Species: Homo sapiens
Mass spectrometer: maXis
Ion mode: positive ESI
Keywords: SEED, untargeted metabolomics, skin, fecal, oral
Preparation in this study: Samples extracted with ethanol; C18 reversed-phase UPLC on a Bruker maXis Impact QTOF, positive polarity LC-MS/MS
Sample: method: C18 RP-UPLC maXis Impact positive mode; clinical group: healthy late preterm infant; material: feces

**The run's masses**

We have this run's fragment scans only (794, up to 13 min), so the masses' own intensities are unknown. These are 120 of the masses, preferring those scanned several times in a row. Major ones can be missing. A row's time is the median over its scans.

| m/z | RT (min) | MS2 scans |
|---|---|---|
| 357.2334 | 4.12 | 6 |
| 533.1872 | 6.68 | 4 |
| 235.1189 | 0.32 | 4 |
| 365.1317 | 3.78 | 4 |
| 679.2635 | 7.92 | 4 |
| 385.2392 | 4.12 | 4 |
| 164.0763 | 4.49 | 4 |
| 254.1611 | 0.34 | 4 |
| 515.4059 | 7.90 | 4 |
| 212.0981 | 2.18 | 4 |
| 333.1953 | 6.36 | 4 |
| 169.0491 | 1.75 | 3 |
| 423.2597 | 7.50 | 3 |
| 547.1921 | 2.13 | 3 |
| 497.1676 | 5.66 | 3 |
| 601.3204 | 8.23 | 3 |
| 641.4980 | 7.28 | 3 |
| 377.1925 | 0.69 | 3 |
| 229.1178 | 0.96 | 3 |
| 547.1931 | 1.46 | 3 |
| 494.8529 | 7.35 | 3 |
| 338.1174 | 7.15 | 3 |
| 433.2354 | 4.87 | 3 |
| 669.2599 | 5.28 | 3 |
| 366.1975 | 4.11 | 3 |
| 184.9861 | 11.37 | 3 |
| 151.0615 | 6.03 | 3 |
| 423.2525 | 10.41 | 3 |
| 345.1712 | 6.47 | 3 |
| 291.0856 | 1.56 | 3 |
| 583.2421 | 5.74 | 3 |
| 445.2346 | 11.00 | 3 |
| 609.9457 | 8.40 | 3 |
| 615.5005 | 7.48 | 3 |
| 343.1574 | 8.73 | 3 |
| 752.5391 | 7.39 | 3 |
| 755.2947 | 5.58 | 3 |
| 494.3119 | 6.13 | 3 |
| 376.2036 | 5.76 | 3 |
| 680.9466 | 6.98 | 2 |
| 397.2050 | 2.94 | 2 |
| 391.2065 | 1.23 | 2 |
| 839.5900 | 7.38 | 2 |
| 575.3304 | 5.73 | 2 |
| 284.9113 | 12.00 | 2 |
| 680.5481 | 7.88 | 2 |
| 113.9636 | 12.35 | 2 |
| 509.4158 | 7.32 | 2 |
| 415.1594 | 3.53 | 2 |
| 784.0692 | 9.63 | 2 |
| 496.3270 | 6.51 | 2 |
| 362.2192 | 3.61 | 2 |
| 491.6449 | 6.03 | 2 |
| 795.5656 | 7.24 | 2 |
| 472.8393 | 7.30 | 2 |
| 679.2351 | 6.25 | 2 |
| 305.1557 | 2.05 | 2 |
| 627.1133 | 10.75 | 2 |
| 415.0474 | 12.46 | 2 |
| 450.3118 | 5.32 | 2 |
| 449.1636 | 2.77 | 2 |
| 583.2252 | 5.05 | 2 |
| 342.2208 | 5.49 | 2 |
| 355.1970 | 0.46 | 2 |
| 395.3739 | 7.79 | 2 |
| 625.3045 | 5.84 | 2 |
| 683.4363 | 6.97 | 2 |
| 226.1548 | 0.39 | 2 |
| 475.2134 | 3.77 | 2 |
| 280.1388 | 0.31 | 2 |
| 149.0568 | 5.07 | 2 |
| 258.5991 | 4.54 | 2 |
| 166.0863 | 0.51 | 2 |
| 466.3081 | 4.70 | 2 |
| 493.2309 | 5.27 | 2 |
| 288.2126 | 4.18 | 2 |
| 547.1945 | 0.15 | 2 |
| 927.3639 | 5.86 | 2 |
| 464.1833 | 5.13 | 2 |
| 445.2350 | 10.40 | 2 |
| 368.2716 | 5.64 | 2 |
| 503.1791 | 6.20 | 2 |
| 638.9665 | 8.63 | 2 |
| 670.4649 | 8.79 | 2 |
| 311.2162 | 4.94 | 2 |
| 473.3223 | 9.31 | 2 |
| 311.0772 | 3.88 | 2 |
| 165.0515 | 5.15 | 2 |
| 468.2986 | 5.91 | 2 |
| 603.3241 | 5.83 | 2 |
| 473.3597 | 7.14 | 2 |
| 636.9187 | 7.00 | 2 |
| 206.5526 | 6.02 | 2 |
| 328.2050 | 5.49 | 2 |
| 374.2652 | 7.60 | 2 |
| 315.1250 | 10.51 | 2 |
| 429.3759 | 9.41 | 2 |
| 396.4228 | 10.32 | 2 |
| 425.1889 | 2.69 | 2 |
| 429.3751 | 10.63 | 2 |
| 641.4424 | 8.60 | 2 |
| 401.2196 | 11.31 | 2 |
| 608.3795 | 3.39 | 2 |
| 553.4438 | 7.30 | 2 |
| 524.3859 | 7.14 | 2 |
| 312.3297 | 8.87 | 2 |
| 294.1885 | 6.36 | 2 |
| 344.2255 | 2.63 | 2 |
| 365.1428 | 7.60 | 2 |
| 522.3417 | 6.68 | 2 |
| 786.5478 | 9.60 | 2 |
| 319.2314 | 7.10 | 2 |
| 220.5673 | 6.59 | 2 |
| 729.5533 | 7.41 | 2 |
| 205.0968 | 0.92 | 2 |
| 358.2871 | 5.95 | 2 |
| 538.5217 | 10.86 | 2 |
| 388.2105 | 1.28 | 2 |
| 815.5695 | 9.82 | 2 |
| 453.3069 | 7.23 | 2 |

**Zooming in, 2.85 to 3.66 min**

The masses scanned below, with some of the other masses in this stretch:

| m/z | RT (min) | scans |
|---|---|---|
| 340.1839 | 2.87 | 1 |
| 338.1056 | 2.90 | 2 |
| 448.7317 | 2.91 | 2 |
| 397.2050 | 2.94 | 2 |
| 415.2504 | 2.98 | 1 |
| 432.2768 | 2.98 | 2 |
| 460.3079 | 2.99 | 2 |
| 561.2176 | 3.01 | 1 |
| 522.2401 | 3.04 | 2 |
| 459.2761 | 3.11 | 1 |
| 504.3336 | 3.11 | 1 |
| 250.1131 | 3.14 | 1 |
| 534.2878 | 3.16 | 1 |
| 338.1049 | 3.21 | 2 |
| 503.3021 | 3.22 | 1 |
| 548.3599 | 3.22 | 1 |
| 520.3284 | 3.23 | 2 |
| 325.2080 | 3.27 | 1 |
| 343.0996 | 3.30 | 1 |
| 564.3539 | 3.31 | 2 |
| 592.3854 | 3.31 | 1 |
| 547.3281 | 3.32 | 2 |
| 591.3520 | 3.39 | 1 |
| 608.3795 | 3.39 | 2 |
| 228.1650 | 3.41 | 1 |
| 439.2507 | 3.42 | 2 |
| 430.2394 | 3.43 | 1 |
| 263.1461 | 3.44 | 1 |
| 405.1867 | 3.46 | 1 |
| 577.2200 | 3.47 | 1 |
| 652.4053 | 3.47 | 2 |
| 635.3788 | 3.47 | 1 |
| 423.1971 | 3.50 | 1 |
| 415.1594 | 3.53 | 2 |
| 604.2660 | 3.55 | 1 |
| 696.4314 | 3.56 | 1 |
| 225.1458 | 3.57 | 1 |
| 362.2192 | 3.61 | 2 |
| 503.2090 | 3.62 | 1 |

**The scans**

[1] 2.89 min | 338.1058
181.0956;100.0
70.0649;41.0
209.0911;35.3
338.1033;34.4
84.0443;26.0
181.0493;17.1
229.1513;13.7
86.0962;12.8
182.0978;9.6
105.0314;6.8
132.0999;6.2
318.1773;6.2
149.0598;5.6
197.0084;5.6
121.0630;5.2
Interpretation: Small ions: 86.0962 C5H12N+, 70.0649 C4H8N+.

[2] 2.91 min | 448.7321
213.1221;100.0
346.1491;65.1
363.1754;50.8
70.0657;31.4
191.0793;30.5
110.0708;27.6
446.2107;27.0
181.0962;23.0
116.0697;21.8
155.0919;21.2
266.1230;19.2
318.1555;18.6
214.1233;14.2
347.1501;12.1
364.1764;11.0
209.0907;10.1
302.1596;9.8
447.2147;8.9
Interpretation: Small ions: 116.0697 C5H10NO2+, 70.0657 C4H8N+.

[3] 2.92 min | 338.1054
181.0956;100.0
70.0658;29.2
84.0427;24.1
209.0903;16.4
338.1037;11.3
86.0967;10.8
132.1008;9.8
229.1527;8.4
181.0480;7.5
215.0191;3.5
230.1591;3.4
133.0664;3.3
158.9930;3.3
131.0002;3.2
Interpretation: Small ions: 86.0967 C5H12N+, 70.0658 C4H8N+.

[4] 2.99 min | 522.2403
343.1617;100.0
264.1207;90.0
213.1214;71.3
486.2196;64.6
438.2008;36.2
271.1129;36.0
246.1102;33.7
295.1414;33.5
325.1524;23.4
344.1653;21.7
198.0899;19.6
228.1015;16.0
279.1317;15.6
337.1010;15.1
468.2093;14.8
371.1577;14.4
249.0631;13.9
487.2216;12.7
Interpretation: Ion C25H36N3O9+, likely [M+H]+ of C25H35N3O9; structure open. Confidence 0.90. Likely class: Carboxylic acids and derivatives.
Possible structures for C25H35N3O9 [M+H]+ (probability):
O=C(CNC(Cc1ccccc1)C(=O)N1CCCC1C(=O)N1CCCC1C(=O)O)C(O)C(O)C(O)CO (in silico) (14%)
O=C(O)C1CCCN1C(=O)C1CCCN1C(=O)C(Cc1ccccc1)NCC1(O)OC(CO)C(O)C1O (in silico) (4%)
none of these (82%)
Fragment ions:
198.0899: C13H12NO+
213.1214: C10H17N2O3+
228.1015: C14H14NO2+
279.1317: C14H19N2O4+
337.1010: C15H17N2O7+
371.1577: C20H23N2O5+
438.2008: C24H28N3O5+
468.2093: C25H30N3O6+
486.2196: C25H32N3O7+

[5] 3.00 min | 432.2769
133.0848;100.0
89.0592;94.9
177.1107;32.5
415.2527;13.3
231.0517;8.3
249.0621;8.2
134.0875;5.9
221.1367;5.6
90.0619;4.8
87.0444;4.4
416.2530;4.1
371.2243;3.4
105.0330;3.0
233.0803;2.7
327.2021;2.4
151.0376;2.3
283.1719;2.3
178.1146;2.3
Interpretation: [M+NH4]+ of C18H38O10, probably Nonaethylene glycol, OCCOCCOCCOCCOCCOCCOCCOCCOCCO. Confidence 0.86. Likely class: Organooxygen compounds.
Possible structures for C18H38O10 [M+NH4]+ (probability):
Nonaethylene glycol, OCCOCCOCCOCCOCCOCCOCCOCCOCCO (86%)
none of these (14%)
Fragment ions:
87.0444: C4H7O2+
89.0592: C4H9O2+ from *CCOCCO
133.0848: C6H13O3+ from *CCOCCOCCO
177.1107: C8H17O4+ from *CCOCCOCCOCCO
221.1367: C10H21O5+ from *CCOCCOCCOCCOCCO
415.2527: C18H39O10+
416.2530: C17H38NO10+

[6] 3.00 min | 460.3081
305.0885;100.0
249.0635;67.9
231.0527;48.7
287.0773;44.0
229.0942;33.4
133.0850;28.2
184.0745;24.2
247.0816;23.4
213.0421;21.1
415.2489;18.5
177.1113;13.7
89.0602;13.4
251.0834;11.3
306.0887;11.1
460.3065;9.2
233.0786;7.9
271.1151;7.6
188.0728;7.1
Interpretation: Ion formula probably C20H46NO10+. This scan alone may not settle the call.

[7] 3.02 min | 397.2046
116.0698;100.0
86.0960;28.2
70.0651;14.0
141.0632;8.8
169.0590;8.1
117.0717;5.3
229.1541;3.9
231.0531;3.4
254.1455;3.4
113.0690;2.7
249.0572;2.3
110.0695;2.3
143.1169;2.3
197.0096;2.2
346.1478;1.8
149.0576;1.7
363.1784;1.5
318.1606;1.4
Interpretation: Ion C18H29N4O6+, likely [M+H]+ of C18H28N4O6; structure open. Confidence 0.86. Likely class: Polypeptides.
Possible structures for C18H28N4O6 [M+H]+ (probability):
CC(C)CC(NC(=O)CNC(=O)C1CCC(=O)N1)C(=O)N1CCCC1C(=O)O (in silico) (14%)
CCC(C)C(NC(=O)CNC(=O)C1CCC(=O)N1)C(=O)N1CCCC1C(=O)O (in silico) (6%)
none of these (80%)
Fragment ions:
70.0651: C4H8N+
86.0960: C5H12N+
116.0698: C5H10NO2+
169.0590: C7H9N2O3+

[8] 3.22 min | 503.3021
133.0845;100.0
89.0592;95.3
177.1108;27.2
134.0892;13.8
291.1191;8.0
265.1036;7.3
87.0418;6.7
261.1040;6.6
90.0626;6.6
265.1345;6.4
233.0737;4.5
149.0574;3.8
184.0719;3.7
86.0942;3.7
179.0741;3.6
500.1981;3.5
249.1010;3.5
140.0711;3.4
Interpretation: C22H46O12, seen as [M+H]+. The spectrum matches undecaethylene glycol, OCCOCCOCCOCCOCCOCCOCCOCCOCCOCCOCCO (MSI level 2).
Fragment ions:
89.0592: C4H9O2+ from *CCOCCO
133.0845: C6H13O3+ from *CCOCCOCCO
177.1108: C8H17O4+ from *CCOCCOCCOCCO

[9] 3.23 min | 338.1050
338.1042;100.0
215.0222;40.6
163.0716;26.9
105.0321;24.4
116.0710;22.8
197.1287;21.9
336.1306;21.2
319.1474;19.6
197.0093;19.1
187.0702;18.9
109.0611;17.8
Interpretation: Ion formula probably C18H18NaO5+. What was isolated is the M+1 isotope of that ion.

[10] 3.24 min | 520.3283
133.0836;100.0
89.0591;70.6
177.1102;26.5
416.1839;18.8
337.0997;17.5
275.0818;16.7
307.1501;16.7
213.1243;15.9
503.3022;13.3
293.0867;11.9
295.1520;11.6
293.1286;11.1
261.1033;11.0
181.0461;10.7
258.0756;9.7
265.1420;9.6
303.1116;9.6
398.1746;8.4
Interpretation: Appears at about the same time as scan 8, and together they fit one molecule, C22H46O12, as [M+H]+ there and [M+NH4]+ here. So this ion is probably C22H50NO12+.

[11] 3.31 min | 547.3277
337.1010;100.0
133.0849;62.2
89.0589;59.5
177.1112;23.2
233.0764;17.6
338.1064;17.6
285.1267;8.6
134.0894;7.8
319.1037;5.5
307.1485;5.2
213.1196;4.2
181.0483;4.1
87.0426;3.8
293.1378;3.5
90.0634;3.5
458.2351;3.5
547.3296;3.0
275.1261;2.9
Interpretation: [M+H]+ of C24H50O13, probably dodecaethylene glycol, OCCOCCOCCOCCOCCOCCOCCOCCOCCOCCOCCOCCO. Confidence 0.76. Likely class: Organooxygen compounds.
Possible structures for C24H50O13 [M+H]+ (probability):
dodecaethylene glycol, OCCOCCOCCOCCOCCOCCOCCOCCOCCOCCOCCOCCO (76%)
none of these (24%)
Fragment ions:
89.0589: C4H9O2+ from *CCOCCO
133.0849: C6H13O3+ from *CCOCCOCCO
177.1112: C8H17O4+ from *CCOCCOCCOCCO
181.0483: C9H9O4+
337.1010: C9H21O13+
547.3296: C24H51O13+ (precursor)

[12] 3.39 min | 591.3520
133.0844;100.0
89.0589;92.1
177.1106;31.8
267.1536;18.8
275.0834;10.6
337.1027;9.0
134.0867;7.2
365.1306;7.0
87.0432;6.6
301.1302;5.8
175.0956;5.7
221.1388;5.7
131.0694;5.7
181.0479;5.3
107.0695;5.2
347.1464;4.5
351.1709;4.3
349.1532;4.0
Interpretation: [M+H]+ of C26H54O14, probably HO-PEG13-OH, OCCOCCOCCOCCOCCOCCOCCOCCOCCOCCOCCOCCOCCO. This scan alone may not settle the call. Confidence 0.78.
Possible structures for C26H54O14 [M+H]+ (probability):
HO-PEG13-OH, OCCOCCOCCOCCOCCOCCOCCOCCOCCOCCOCCOCCOCCO (78%)
none of these (22%)
Fragment ions:
87.0432: C4H7O2+
89.0589: C4H9O2+ from *CCOCCO
107.0695: C4H11O3+ from *OCCOCCO
131.0694: C6H11O3+
133.0844: C6H13O3+ from *CCOCCOCCO
175.0956: C8H15O4+
177.1106: C8H17O4+ from *CCOCCOCCOCCO
181.0479: C9H9O4+
221.1388: C10H21O5+ from *CCOCCOCCOCCOCCO
301.1302: C14H21O7+
365.1306: C11H25O13+

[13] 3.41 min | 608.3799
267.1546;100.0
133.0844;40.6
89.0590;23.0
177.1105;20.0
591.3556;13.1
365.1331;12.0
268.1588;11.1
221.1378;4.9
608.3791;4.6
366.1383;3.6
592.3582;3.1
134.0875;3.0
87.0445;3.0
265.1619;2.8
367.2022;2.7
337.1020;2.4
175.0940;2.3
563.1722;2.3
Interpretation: Appears at about the same time as scan 12, and together they fit one molecule, C26H54O14, as [M+H]+ there and [M+NH4]+ here. The ion is then C26H58NO14+.

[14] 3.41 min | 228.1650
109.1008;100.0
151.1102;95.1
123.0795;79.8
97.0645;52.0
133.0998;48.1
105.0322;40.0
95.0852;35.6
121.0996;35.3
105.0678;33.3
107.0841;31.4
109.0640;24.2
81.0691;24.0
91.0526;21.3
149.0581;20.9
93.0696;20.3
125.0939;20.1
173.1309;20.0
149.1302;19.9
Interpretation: Ion C13H23O3+, likely [M+H]+ of C13H22O3; structure open. What was isolated is the M+1 isotope of that ion. Confidence 0.74.

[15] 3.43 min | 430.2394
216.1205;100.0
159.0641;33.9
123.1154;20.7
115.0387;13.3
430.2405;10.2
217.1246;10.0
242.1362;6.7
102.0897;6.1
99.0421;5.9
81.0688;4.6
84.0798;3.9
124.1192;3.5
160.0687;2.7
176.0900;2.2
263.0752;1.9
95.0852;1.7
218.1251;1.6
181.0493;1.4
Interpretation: [M+H]+ of C21H35NO8, probably COC(=O)CCC(=O)OCCN1C(C)(C)CC(OC(=O)CCC(=O)OC)CC1(C)C. Confidence 0.78. Likely class: Carboxylic acids and derivatives.
Possible structures for C21H35NO8 [M+H]+ (probability):
COC(=O)CCC(=O)OCCN1C(C)(C)CC(OC(=O)CCC(=O)OC)CC1(C)C (78%)
none of these (22%)
Fragment ions:
81.0688: C6H9+
99.0421: C5H7O2+
102.0897: C5H12NO+
115.0387: C5H7O3+ from *C(=O)CCC(=O)OC
123.1154: C9H15+
159.0641: C7H11O4+ from *CCOC(=O)CCC(=O)OC
216.1205: C10H18NO4+
242.1362: C12H20NO4+
430.2405: C21H36NO8+ (precursor)

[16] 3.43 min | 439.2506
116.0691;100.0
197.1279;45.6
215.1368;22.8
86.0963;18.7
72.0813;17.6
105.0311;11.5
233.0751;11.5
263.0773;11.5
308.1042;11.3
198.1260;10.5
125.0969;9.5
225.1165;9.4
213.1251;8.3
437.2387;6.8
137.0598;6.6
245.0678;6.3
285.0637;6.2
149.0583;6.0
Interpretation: Ion C21H35N4O6+, likely [M+H]+ of C21H34N4O6; structure open. This scan alone may not settle the call. Confidence 0.78.
Fragment ions:
72.0813: C4H10N+
86.0963: C5H12N+
105.0311: C2H5N2O3+
125.0969: C8H13O+
137.0598: C8H9O2+
197.1279: C10H17N2O2+
198.1260: C14H16N+
215.1368: C10H19N2O3+
225.1165: C6H17N4O5+
233.0751: C8H13N2O6+

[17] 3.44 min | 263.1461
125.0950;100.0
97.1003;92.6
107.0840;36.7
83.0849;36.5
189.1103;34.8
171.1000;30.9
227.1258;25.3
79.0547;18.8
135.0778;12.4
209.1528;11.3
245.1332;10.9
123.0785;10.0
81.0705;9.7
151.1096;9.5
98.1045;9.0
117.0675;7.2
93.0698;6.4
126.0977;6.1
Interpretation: Likely the lipid MG 9:1;O2 (C12H22O6, [M+H]+). Confidence 0.76.
Fragment ions:
79.0547: C6H7+
81.0705: C6H9+
83.0849: C6H11+
93.0698: C7H9+
97.1003: C7H13+
107.0840: C8H11+
123.0785: C8H11O+
125.0950: C8H13O+
151.1096: C10H15O+
171.1000: C9H15O3+
189.1103: C9H17O4+
227.1258: C12H19O4+

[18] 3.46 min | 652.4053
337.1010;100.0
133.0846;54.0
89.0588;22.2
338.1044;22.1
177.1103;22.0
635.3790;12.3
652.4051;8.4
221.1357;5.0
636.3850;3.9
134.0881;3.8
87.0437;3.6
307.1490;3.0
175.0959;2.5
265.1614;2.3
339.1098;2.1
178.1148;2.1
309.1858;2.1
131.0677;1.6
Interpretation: Ion formula probably C28H62NO15+.

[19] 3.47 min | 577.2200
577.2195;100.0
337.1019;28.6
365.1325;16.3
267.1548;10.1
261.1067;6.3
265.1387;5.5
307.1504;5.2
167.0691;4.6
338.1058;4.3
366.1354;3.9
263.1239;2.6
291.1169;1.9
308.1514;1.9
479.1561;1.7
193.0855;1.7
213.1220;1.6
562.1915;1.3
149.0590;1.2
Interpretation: Tentatively Ssioriside, COc1cc(CC(CO)C(COC2OCC(O)C(O)C2O)Cc2cc(OC)c(O)c(OC)c2)cc(OC)c1O or a related isomer (C27H38O12, [M+Na]+). This ion alone may not settle the call. Confidence 0.51.
Fragment ions:
261.1067: C13H18NaO4+
263.1239: C13H20NaO4+
265.1387: C13H22NaO4+
267.1548: C13H24NaO4+
337.1019: C18H18NaO5+
365.1325: C20H22NaO5+
577.2195: C27H38NaO12+ (precursor)

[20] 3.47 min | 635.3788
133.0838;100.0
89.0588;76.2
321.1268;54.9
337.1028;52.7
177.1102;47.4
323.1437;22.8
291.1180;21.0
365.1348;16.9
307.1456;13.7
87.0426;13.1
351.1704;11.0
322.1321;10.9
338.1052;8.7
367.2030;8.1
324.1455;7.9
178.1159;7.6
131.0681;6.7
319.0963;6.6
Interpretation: Ion formula probably C28H59O15+. This scan alone may not settle the call.

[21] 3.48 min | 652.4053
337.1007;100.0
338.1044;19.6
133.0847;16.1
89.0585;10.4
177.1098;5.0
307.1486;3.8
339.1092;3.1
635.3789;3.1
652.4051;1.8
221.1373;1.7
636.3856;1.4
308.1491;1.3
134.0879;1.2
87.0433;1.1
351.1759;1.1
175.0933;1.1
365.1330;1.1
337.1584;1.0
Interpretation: Ion formula probably C28H62NO15+.

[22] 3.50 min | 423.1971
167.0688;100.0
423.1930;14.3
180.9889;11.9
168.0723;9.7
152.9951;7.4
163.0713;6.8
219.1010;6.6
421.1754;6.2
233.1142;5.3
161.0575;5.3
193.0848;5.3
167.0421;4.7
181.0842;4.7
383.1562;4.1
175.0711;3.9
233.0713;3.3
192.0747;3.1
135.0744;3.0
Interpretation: [M+H]+ of C22H30O8; best candidate, uncertain: 5,5'-Dimethoxysecoisolariciresinol, COc1cc(CC(CO)C(CO)Cc2cc(OC)c(O)c(OC)c2)cc(OC)c1O. This scan alone may not settle the call. Confidence 0.53.
Possible structures for C22H30O8 [M+H]+ (probability):
5,5'-Dimethoxysecoisolariciresinol, COc1cc(CC(CO)C(CO)Cc2cc(OC)c(O)c(OC)c2)cc(OC)c1O (53%)
COc1cc(CC(O)C(O)CC(O)CCc2cc(OC)c(O)c(OC)c2)ccc1O (3%)
none of these (44%)
Fragment ions:
167.0688: C9H11O3+
181.0842: C10H13O3+
193.0848: C11H13O3+
219.1010: C13H15O3+
233.1142: C14H17O3+

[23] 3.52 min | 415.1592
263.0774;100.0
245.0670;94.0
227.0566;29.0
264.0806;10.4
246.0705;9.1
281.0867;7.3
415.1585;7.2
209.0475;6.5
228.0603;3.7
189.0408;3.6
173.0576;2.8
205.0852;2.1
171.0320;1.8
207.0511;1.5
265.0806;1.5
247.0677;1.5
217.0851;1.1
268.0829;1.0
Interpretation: Ion formula probably C19H27O10+. Possibly formed in the source. Confidence 0.50.
Fragment ions:
227.0566: C10H11O6+
245.0670: C10H13O7+
263.0774: C10H15O8+
281.0867: C10H17O9+
415.1585: C19H27O10+ (precursor)

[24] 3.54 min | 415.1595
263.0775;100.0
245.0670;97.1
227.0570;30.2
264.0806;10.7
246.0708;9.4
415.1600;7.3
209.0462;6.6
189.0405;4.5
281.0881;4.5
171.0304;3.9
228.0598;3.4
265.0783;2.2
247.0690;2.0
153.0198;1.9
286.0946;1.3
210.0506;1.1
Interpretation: Ion formula probably C19H27O10+. Possibly formed in the source. Confidence 0.60.
Fragment ions:
189.0405: C7H9O6+
209.0462: C10H9O5+
227.0570: C10H11O6+
245.0670: C10H13O7+
263.0775: C10H15O8+
281.0881: C10H17O9+
415.1600: C19H27O10+ (precursor)

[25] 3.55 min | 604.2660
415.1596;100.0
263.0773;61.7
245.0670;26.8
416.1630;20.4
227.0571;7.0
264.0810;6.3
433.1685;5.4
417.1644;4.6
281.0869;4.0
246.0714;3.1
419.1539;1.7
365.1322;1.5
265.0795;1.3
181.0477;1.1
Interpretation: Ion formula probably C30H39N5NaO7+. This ion alone may not settle the call. Confidence 0.70.

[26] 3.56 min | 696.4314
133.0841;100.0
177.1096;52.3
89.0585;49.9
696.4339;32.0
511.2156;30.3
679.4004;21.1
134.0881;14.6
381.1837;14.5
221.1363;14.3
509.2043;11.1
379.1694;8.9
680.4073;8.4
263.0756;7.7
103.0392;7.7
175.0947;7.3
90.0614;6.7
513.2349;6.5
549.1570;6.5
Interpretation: [M+NH4]+ of C30H62O16, probably HO-PEG15-OH, OCCOCCOCCOCCOCCOCCOCCOCCOCCOCCOCCOCCOCCOCCOCCO. Confidence 0.77. Likely class: Organooxygen compounds. This scan alone may not settle the call.
Possible structures for C30H62O16 [M+NH4]+ (probability):
HO-PEG15-OH, OCCOCCOCCOCCOCCOCCOCCOCCOCCOCCOCCOCCOCCOCCOCCO (77%)
none of these (23%)
Fragment ions:
89.0585: C4H9O2+ from *CCOCCO
103.0392: C4H7O3+
133.0841: C6H13O3+ from *CCOCCOCCO
175.0947: C8H15O4+
221.1363: C10H21O5+ from *CCOCCOCCOCCOCCO
263.0756: C10H15O8+
680.4073: C29H62NO16+
696.4339: C30H66NO16+ (precursor)

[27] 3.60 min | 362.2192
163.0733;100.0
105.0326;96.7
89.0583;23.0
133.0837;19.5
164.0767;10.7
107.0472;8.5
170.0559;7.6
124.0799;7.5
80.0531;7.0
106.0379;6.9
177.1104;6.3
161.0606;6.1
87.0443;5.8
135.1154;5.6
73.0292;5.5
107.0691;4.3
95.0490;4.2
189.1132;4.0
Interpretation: Small ions: 89.0583 C4H9O2+, 87.0443 C4H7O2+, 73.0292 C3H5O2+.

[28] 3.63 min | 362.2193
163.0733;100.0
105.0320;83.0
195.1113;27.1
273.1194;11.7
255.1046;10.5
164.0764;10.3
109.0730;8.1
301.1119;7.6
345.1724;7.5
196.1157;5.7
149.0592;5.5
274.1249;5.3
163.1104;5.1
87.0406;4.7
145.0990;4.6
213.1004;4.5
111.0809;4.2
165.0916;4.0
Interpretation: Tentative formulas, best first: C17H32NO7+ 0.12.

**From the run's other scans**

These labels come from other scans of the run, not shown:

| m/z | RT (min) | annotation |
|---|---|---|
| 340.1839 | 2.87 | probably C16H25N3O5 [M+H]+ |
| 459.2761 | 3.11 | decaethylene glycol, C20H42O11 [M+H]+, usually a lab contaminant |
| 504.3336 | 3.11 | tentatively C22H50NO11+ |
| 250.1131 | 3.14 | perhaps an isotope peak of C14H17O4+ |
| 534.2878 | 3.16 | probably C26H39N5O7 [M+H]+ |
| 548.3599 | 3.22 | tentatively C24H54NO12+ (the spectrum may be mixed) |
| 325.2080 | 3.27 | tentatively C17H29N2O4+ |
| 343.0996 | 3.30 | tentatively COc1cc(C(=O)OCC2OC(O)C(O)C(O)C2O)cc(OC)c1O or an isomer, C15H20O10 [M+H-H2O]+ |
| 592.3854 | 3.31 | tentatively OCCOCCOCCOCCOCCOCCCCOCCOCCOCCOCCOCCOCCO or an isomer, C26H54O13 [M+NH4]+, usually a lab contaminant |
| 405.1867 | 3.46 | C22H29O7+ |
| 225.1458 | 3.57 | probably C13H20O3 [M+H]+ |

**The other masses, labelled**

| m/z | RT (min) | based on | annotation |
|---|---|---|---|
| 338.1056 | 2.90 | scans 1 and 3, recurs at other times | unknown (perhaps background, or a peak's tail) |
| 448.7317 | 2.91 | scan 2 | unknown |
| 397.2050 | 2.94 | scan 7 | probably C18H28N4O6 [M+H]+ |
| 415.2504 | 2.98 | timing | probably [M+H]+ of the molecule that gives 432.2768 (likely Nonaethylene glycol), usually a lab contaminant |
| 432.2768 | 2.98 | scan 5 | likely Nonaethylene glycol, C18H38O10 [M+NH4]+, usually a lab contaminant |
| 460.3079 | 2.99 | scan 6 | tentatively C20H46NO10+ |
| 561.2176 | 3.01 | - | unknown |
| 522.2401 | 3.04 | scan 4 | probably C25H35N3O9 [M+H]+ |
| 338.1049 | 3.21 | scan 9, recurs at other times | perhaps an isotope peak of C18H18NaO5+ (perhaps background, or a peak's tail) |
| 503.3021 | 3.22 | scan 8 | putatively undecaethylene glycol, C22H46O12 [M+H]+, usually a lab contaminant |
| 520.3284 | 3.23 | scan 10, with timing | probably [M+NH4]+ of the molecule that gives 503.3021 (putatively undecaethylene glycol), usually a lab contaminant |
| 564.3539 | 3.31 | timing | probably [M+NH4]+ of the molecule that gives 547.3281 (likely dodecaethylene glycol), usually a lab contaminant |
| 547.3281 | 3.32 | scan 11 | likely dodecaethylene glycol, C24H50O13 [M+H]+, usually a lab contaminant |
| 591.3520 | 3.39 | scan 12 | likely HO-PEG13-OH, C26H54O14 [M+H]+, usually a lab contaminant |
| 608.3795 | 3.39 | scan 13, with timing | probably [M+NH4]+ of the molecule that gives 591.3520 (likely HO-PEG13-OH), usually a lab contaminant |
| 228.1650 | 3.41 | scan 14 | perhaps an isotope peak of C13H23O3+ |
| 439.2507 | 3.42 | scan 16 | probably C21H34N4O6 [M+H]+ |
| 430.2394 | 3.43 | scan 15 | likely COC(=O)CCC(=O)OCCN1C(C)(C)CC(OC(=O)CCC(=O)OC)CC1(C)C, C21H35NO8 [M+H]+, usually a lab contaminant |
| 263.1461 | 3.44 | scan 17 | likely MG 9:1;O2, C12H22O6 [M+H]+ |
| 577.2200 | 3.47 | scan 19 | tentatively Ssioriside or an isomer, C27H38O12 [M+Na]+ |
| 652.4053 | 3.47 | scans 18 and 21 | tentatively C28H62NO15+, in a PEG-type series, so probably a contaminant |
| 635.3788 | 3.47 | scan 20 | tentatively C28H59O15+, in a PEG-type series, so probably a contaminant |
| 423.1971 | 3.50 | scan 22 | tentatively 5,5'-Dimethoxysecoisolariciresinol, C22H30O8 [M+H]+ |
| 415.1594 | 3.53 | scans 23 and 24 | tentatively C19H27O10+ |
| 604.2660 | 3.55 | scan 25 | tentatively C30H39N5NaO7+ |
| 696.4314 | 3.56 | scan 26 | likely HO-PEG15-OH, C30H62O16 [M+NH4]+, usually a lab contaminant |
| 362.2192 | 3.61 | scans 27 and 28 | unknown |
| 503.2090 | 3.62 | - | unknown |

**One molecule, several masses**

- At 2.98 min, 2 masses probably come from one molecule, likely Nonaethylene glycol (C18H38O10), usually a lab contaminant: 432.2768 [M+NH4]+ and 415.2504 [M+H]+.
- At 3.22 min, 2 masses probably come from one molecule, putatively undecaethylene glycol (C22H46O12), usually a lab contaminant: 503.3021 [M+H]+ and 520.3284 [M+NH4]+.
- At 3.32 min, 2 masses probably come from one molecule, likely dodecaethylene glycol (C24H50O13), usually a lab contaminant: 547.3281 [M+H]+ and 564.3539 [M+NH4]+.
- At 3.39 min, 2 masses probably come from one molecule, likely HO-PEG13-OH (C26H54O14), usually a lab contaminant: 591.3520 [M+H]+ and 608.3795 [M+NH4]+.